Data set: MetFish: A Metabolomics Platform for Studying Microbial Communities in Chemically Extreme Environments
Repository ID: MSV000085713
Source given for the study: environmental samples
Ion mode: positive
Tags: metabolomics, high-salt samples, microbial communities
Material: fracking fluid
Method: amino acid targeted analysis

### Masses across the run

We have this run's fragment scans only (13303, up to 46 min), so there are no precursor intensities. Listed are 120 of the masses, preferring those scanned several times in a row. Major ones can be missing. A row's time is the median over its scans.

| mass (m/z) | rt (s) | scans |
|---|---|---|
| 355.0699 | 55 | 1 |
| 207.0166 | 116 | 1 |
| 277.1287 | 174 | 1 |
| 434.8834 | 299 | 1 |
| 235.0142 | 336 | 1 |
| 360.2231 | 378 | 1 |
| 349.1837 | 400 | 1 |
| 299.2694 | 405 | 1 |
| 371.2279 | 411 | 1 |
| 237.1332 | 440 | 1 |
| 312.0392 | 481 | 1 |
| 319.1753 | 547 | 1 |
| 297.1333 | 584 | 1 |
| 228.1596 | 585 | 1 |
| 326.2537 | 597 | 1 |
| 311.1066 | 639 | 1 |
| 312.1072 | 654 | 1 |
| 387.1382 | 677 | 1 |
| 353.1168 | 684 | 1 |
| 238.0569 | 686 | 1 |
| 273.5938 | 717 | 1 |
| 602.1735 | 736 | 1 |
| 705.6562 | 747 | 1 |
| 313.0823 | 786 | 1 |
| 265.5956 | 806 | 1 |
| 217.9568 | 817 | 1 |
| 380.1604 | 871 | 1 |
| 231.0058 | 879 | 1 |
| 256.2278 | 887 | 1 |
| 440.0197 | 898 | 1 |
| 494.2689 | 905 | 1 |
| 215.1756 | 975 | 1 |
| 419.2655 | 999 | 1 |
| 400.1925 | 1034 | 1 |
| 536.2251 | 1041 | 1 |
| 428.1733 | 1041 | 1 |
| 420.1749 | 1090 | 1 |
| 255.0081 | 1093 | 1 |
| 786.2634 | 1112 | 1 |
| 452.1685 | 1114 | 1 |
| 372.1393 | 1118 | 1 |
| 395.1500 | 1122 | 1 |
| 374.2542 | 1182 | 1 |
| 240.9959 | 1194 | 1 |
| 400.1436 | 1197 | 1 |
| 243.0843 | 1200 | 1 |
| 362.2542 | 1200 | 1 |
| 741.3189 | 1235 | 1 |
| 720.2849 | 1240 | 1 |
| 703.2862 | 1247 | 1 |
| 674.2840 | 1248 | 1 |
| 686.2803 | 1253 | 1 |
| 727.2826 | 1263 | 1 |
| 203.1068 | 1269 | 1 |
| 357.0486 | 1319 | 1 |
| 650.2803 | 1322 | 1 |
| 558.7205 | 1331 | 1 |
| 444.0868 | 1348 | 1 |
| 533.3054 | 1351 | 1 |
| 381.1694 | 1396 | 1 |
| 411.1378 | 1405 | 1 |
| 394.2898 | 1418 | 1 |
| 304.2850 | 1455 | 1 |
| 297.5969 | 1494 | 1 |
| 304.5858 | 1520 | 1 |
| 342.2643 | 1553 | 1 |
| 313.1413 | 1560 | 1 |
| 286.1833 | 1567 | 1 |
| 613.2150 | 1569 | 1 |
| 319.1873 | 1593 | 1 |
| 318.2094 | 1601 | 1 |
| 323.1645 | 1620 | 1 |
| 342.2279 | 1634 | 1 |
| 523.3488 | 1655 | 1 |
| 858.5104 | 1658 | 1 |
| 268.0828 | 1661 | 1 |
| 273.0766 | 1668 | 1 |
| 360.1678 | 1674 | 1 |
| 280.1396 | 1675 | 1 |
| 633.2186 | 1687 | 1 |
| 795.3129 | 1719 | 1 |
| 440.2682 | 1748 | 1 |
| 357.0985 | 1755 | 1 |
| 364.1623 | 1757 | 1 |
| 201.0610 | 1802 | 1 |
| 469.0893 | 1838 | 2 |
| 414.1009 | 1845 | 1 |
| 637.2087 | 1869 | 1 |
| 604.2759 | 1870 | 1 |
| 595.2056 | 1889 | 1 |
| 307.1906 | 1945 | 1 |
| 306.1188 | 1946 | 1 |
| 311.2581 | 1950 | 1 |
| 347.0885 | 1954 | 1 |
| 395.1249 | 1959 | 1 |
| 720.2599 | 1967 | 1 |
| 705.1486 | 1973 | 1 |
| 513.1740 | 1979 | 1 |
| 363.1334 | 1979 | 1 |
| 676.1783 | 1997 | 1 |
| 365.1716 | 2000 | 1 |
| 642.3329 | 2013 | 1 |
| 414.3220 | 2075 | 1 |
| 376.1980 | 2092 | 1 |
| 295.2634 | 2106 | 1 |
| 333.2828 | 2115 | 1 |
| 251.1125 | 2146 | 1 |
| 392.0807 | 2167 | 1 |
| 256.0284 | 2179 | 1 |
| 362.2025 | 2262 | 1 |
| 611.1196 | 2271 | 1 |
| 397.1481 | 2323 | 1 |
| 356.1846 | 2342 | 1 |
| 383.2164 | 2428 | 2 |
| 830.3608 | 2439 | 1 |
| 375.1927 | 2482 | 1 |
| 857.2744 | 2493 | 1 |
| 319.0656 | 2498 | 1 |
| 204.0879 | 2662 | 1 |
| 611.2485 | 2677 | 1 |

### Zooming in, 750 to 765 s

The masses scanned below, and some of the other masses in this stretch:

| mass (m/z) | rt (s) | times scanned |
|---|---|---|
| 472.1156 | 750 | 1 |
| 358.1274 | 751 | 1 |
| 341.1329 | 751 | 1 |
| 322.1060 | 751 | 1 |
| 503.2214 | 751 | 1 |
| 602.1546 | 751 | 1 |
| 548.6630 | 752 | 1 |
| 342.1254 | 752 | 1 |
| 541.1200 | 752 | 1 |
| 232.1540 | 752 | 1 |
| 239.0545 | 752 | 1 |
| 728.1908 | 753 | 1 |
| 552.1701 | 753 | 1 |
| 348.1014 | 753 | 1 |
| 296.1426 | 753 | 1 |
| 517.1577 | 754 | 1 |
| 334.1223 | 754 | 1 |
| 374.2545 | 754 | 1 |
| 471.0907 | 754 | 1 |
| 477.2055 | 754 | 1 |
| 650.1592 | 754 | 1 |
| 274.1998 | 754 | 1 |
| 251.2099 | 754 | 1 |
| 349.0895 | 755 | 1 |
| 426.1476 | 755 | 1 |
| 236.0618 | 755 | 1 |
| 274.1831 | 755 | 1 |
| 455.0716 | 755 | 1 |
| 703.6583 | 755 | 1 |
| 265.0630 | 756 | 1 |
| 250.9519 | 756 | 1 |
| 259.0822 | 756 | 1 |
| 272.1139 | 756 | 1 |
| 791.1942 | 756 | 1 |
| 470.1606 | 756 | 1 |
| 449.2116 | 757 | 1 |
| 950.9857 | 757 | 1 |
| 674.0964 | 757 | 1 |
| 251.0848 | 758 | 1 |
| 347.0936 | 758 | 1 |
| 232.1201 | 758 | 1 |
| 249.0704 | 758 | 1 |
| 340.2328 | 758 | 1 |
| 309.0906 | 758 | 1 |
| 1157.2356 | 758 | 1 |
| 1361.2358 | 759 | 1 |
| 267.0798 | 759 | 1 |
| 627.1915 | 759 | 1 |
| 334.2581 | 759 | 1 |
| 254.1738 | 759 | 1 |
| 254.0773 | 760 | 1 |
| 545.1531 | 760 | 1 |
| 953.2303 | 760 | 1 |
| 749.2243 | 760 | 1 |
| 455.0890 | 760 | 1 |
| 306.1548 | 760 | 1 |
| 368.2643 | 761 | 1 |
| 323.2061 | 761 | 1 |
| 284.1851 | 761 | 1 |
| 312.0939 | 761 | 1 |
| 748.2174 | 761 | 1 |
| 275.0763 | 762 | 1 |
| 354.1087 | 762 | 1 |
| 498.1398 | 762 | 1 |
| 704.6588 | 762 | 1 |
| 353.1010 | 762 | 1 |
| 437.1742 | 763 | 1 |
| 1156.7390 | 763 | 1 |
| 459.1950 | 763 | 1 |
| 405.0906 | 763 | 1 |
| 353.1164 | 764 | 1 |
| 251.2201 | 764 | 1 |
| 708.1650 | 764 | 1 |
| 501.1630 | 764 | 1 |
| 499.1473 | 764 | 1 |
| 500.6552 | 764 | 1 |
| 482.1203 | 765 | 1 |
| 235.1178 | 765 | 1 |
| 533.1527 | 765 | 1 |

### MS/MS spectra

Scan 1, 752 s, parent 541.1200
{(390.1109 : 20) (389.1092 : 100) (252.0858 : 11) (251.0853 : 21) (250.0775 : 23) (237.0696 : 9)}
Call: Candidate ion formulas, none certain: C20H27N2NaO12P+ 0.10. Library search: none.

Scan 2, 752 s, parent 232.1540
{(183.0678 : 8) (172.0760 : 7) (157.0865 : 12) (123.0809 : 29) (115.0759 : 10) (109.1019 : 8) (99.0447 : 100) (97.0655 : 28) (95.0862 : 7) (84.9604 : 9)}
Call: Likely formula C11H18O4 ([M+NH4]+, ion C11H22NO4+).
Peak assignments: 95.0862 = C7H11+ (loss of C4H11NO4); 97.0655 = C6H9O+ (loss of C5H13NO3); 99.0447 = C5H7O2+ (loss of C6H15NO2); 109.1019 = C8H13+ (loss of C3H9NO4); 115.0759 = C6H11O2+ (loss of C5H11NO2); 123.0809 = C8H11O+; 157.0865 = C8H13O3+ (loss of C3H9NO)

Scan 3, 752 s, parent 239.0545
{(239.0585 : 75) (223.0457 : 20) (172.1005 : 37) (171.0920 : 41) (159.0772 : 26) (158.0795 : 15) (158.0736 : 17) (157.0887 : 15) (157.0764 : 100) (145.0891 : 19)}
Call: Fragments with one fitting formula: 159.0772 C6H11N2O3+. No formula scored well. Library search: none.

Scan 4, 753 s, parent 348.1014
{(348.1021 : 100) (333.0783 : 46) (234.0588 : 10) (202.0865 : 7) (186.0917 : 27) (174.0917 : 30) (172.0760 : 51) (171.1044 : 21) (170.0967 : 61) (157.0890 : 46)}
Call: Composition C16H18N3O4S+; not identified further.
Peak assignments: 157.0890 = C11H11N+•; 172.0760 = C11H10NO+ (loss of C5H8N2O3S); 186.0917 = C12H12NO+ (loss of C4H6N2O3S); 202.0865 = C12H12NO2+ (loss of C4H6N2O2S); 234.0588 = C12H12NO2S+ (loss of C4H6N2O2); 333.0783 = C15H15N3O4S+•; 348.1021 = C16H18N3O4S+ precursor

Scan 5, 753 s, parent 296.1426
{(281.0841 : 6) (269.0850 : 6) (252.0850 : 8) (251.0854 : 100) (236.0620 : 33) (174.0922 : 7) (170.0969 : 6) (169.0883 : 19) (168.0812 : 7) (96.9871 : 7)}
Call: Mass differences fit C2H7N to 251.0854. Candidate ion formulas, none certain: C14H22N3O2S+ 0.09. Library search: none.

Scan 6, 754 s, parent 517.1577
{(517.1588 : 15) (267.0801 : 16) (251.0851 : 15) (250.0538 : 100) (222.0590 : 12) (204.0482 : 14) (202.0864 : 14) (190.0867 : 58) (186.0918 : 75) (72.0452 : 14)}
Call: Fragments with one fitting formula: 72.0452 C3H6NO+. No formula scored well. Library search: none.

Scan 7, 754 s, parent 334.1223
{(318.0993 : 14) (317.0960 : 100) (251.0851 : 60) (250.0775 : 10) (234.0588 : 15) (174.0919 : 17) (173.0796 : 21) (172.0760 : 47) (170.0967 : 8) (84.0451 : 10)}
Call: Tentative composition C16H20N3O3S+.
Peak assignments: 84.0451 = C4H6NO+; 172.0760 = C11H10NO+ (loss of C5H10N2O2S); 234.0588 = C12H12NO2S+ (loss of C4H8N2O); 250.0775 = C12H14N2O2S+•; 251.0851 = C12H15N2O2S+ (loss of C4H5NO); 317.0960 = C16H17N2O3S+ (loss of NH3)

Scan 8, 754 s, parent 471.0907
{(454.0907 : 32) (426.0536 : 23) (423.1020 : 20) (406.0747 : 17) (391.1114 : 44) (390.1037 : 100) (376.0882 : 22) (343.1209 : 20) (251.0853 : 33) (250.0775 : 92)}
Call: No formula scored well. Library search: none.

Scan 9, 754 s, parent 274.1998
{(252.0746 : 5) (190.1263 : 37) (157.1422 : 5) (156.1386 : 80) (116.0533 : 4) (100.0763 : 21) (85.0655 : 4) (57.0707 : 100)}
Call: Tentative composition C12H29NNaO4+. Another ion of the same compound would help confirm this.
Peak assignments: 57.0707 = C4H9+; 85.0655 = C5H9O+; 100.0763 = C5H10NO+; 156.1386 = C9H18NO+

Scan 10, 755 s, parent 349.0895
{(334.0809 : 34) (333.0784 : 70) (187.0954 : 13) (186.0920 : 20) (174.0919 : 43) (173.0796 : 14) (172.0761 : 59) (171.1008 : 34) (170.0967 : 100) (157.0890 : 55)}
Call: No formula scored well. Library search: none.

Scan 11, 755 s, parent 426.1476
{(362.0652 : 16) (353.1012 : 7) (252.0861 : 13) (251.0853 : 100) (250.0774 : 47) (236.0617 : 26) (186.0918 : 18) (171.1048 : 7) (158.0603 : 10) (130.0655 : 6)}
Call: Likely formula C22H23N3O4S ([M+H]+, ion C22H24N3O4S+).
Peak assignments: 130.0655 = C9H8N+; 158.0603 = C10H8NO+; 186.0918 = C12H12NO+; 236.0617 = C11H12N2O2S+•; 250.0774 = C12H14N2O2S+•; 251.0853 = C12H15N2O2S+ (loss of C10H9NO2)

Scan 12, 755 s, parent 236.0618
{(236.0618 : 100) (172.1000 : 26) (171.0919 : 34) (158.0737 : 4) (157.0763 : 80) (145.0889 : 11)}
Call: Fragments with one fitting formula: 157.0763 C10H9N2+. No formula scored well. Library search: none.

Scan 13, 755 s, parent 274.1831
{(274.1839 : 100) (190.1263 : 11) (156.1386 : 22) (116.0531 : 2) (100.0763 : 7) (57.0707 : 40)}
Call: Candidate ion formulas, none certain: C14H28NO2S+ 0.71. If right, neutral C14H27NO2S, [M+H]+. If C14H28NO2S+: assigned ions: 190.1263 C9H20NOS+, 156.1386 C9H18NO+, 116.0531 C5H10NS+, 100.0763 C5H10NO+, 57.0707 C4H9+. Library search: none.

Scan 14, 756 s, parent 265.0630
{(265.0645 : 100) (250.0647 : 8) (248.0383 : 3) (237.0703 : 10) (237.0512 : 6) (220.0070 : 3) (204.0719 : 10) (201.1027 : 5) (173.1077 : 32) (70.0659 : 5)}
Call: Fragments with one fitting formula: 173.1077 C11H13N2+, 70.0659 C4H8N+. No formula scored well. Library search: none.

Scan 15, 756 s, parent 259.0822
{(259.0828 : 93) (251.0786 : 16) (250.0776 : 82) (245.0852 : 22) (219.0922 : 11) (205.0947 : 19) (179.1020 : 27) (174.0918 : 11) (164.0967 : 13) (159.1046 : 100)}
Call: No formula scored well. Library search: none.

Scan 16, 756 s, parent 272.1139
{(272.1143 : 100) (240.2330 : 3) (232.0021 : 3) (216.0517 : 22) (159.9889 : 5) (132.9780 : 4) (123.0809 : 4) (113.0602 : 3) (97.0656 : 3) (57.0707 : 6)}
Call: Mass differences fit C4H8 to 216.0517. Fragments with one fitting formula: 123.0809 C8H11O+, 113.0602 C6H9O2+, 97.0656 C6H9O+, 57.0707 C4H9+. Candidate ion formulas, none certain: C12H18NO6+ 0.48. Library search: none.

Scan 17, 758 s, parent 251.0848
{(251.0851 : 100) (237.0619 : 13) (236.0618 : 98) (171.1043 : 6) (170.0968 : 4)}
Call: [M+H]+ of C12H14N2O2S, probably Dansylamide, CN(C)c1cccc2c(S(N)(=O)=O)cccc12. Likely class: Naphthalenes.
Peak assignments: 236.0618 = C11H12N2O2S+•; 251.0851 = C12H15N2O2S+ precursor
Candidates for C12H14N2O2S [M+H]+, with the chance of each: Dansylamide, CN(C)c1cccc2c(S(N)(=O)=O)cccc12: 0.78; not listed: 0.22

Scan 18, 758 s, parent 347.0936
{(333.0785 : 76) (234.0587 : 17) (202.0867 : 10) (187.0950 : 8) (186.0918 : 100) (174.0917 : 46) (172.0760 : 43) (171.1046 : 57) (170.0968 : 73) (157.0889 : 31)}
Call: No formula scored well. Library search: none.

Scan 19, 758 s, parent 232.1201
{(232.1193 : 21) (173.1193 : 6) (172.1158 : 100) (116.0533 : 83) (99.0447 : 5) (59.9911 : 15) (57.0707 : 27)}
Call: Tentative composition C11H22NS2+.
Peak assignments: 57.0707 = C4H9+ (loss of C7H13NS2); 59.9911 = CH2NS+ (loss of C10H20S); 116.0533 = C5H10NS+ (loss of C6H12S); 172.1158 = C9H18NS+ (loss of C2H4S); 232.1193 = C11H22NS2+ precursor
Candidates for C11H21NS2 [M+H]+, with the chance of each: ethenyl N,N-dibutylcarbamodithioate, C=CSC(=S)N(CCCC)CCCC: 0.21; not listed: 0.79

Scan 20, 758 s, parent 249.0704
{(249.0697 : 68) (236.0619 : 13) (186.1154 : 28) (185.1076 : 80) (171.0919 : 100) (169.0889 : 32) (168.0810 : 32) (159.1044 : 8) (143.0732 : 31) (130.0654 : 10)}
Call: Tentative composition C12H13N2O2S+.
Peak assignments: 130.0654 = C9H8N+ (loss of C3H5NO2S); 143.0732 = C10H9N+•; 168.0810 = C12H10N+ (loss of H3NO2S); 169.0889 = C12H11N+•; 185.1076 = C12H13N2+ (loss of O2S); 236.0619 = C11H12N2O2S+•; 249.0697 = C12H13N2O2S+ precursor

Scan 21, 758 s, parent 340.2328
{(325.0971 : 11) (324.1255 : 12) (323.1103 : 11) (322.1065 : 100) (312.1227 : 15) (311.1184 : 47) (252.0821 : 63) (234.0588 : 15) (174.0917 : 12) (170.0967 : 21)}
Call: No formula scored well. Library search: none.

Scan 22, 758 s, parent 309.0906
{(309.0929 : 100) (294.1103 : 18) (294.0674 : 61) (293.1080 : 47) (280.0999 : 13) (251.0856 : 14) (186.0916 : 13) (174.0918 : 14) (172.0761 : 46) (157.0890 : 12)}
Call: Tentative composition C14H17N2O4S+.
Peak assignments: 157.0890 = C11H11N+•; 172.0761 = C11H10NO+ (loss of C3H7NO3S); 186.0916 = C12H12NO+ (loss of C2H5NO3S); 251.0856 = C12H15N2O2S+ (loss of C2H2O2); 294.0674 = C13H14N2O4S+•; 309.0929 = C14H17N2O4S+ precursor
Candidates for C14H16N2O4S [M+H]+, with the chance of each: CN(C)c1cccc2c(S(=O)(=O)NCC(=O)O)cccc12: 0.50; not listed: 0.50

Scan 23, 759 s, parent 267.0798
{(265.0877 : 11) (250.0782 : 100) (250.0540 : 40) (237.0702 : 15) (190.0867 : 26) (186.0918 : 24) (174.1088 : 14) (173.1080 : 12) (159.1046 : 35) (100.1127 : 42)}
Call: Tentative composition C12H15N2O3S+.
Peak assignments: 159.1046 = C11H13N+•; 173.1080 = C11H13N2+ (loss of CH2O3S); 186.0918 = C12H12NO+ (loss of H3NO2S); 190.0867 = C11H12NO2+ (loss of CH3NOS); 237.0702 = C11H13N2O2S+ (loss of CH2O); 250.0540 = C12H12NO3S+ (loss of NH3); 250.0782 = C12H14N2O2S+•

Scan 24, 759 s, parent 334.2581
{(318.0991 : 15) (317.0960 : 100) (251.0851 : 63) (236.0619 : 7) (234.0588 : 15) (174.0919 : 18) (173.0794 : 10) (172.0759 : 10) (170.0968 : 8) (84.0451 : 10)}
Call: Fragments with one fitting formula: 84.0451 C4H6NO+. No formula scored well. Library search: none.

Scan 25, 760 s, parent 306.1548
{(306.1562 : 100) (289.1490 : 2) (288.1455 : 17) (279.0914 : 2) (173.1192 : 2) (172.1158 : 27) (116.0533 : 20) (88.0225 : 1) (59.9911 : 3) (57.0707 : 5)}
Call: Mass differences fit H2O to 288.1455. Fragments with one fitting formula: 57.0707 C4H9+. No formula scored well. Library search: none.

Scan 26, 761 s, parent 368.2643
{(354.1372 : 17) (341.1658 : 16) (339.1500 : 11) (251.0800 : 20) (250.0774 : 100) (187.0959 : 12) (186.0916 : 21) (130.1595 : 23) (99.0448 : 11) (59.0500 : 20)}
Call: Fragments with one fitting formula: 130.1595 C8H20N+, 99.0448 C5H7O2+, 59.0500 C3H7O+. No formula scored well. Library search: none.

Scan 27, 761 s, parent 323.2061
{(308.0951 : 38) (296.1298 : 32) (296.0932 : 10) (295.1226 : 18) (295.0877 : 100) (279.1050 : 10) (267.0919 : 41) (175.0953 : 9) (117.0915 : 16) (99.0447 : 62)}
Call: Fragments with one fitting formula: 117.0915 C6H13O2+, 99.0447 C5H7O2+. No formula scored well. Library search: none.

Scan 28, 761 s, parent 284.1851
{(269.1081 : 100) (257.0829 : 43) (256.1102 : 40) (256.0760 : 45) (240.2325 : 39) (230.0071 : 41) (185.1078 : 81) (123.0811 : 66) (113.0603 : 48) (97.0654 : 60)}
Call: Fragments with one fitting formula: 123.0811 C8H11O+, 113.0603 C6H9O2+, 97.0654 C6H9O+. No formula scored well. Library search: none.

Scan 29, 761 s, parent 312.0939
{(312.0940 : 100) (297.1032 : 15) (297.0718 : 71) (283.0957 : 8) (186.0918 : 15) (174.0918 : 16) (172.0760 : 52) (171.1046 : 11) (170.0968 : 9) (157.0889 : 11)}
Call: Candidate ion formulas, none certain: C14H19ClN3OS+ 0.23. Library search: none.

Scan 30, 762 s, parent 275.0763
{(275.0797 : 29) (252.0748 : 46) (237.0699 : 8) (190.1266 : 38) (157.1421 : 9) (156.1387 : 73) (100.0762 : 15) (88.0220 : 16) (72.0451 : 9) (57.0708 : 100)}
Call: Fragments with one fitting formula: 100.0762 C5H10NO+, 72.0451 C3H6NO+, 57.0708 C4H9+. No formula scored well. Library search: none.

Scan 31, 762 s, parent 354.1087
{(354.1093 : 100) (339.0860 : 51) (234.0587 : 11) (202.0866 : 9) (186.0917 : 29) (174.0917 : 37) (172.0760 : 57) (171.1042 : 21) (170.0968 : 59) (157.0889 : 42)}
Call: Reads as calcium adduct ion (CaC18H22N2OS+).

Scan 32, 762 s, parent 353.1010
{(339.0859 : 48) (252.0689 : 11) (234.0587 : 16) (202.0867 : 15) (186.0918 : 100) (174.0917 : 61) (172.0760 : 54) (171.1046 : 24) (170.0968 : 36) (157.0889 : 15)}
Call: Reads as calcium adduct ion (CaC11H24N3O5Cl+).

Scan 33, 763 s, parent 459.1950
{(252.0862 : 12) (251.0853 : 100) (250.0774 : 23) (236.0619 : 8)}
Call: Candidate ion formulas, none certain: C24H31N2O5S+ 0.21. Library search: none.

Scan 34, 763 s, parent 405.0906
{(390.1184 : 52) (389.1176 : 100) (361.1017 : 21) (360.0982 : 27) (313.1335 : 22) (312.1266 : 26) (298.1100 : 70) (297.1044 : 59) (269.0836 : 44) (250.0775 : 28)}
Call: Mass differences fit CO2 to 361.1017. No formula scored well. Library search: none.

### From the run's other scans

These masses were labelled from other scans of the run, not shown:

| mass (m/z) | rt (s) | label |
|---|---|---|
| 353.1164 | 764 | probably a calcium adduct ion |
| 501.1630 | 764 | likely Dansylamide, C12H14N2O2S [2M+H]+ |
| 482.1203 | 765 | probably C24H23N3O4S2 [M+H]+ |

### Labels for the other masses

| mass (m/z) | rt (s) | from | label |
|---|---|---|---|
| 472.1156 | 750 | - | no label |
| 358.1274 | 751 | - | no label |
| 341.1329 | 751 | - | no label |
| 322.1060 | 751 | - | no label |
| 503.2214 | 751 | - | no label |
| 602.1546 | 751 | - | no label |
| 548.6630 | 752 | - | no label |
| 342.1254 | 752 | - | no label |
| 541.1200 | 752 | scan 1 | no label |
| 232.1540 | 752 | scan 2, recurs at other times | probably C11H18O4 [M+NH4]+ (perhaps background, or a peak's tail) |
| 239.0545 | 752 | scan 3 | no label |
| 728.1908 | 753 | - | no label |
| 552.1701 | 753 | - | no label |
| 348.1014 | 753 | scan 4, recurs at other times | C16H18N3O4S+ (perhaps background, or a peak's tail) |
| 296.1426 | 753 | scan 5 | no label |
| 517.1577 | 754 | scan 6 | no label |
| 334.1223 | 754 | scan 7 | tentatively C16H20N3O3S+ |
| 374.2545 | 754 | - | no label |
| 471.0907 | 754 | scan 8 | no label |
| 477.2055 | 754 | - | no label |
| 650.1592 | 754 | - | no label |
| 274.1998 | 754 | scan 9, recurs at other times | tentatively C12H29NNaO4+ (perhaps background, or a peak's tail) |
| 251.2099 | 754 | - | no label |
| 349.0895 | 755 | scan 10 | no label |
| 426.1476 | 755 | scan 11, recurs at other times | probably C22H23N3O4S [M+H]+ (perhaps background, or a peak's tail) |
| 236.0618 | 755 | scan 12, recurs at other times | no label (perhaps background, or a peak's tail) |
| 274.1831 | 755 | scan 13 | no label |
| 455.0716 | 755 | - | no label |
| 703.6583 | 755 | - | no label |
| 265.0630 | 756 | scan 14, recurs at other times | no label (perhaps background, or a peak's tail) |
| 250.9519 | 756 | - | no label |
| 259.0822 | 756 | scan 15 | no label |
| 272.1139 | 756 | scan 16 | no label |
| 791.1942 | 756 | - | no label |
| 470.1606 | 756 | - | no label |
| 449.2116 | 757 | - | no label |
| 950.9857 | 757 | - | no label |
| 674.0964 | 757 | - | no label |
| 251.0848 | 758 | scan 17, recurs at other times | likely Dansylamide, C12H14N2O2S [M+H]+ (perhaps background, or a peak's tail) |
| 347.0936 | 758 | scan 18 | no label |
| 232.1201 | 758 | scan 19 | tentatively C11H22NS2+ |
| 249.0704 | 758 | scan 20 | tentatively C12H13N2O2S+ |
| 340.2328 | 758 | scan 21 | no label |
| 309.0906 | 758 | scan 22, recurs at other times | tentatively C14H17N2O4S+ (perhaps background, or a peak's tail) |
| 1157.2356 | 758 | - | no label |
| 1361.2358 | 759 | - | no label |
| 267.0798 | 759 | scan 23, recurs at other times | tentatively C12H15N2O3S+ (perhaps background, or a peak's tail) |
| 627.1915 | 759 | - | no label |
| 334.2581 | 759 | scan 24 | no label |
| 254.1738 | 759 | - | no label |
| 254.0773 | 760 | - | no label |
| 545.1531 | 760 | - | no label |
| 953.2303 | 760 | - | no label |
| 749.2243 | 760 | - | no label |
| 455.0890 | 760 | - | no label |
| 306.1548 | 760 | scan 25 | no label |
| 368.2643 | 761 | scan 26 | no label |
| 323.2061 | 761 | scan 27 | no label |
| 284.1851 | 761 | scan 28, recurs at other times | no label (perhaps background, or a peak's tail) |
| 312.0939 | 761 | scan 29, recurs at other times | no label (perhaps background, or a peak's tail) |
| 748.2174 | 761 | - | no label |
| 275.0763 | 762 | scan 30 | no label |
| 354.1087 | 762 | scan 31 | probably a calcium adduct ion |
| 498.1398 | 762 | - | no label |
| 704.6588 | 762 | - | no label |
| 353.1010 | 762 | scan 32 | probably a calcium adduct ion |
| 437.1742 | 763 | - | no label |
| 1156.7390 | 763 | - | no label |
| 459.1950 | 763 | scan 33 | no label |
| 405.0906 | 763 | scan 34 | no label |
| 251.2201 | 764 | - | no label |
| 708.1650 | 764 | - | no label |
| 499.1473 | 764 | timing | probably [M+NH4]+ of the molecule that gives 482.1203 (C24H23N3O4S2) |
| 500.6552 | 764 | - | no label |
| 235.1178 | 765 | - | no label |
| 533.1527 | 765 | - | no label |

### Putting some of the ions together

- At 765 s, 2 masses probably come from one molecule, C24H23N3O4S2: 482.1203 [M+H]+ and 499.1473 [M+NH4]+.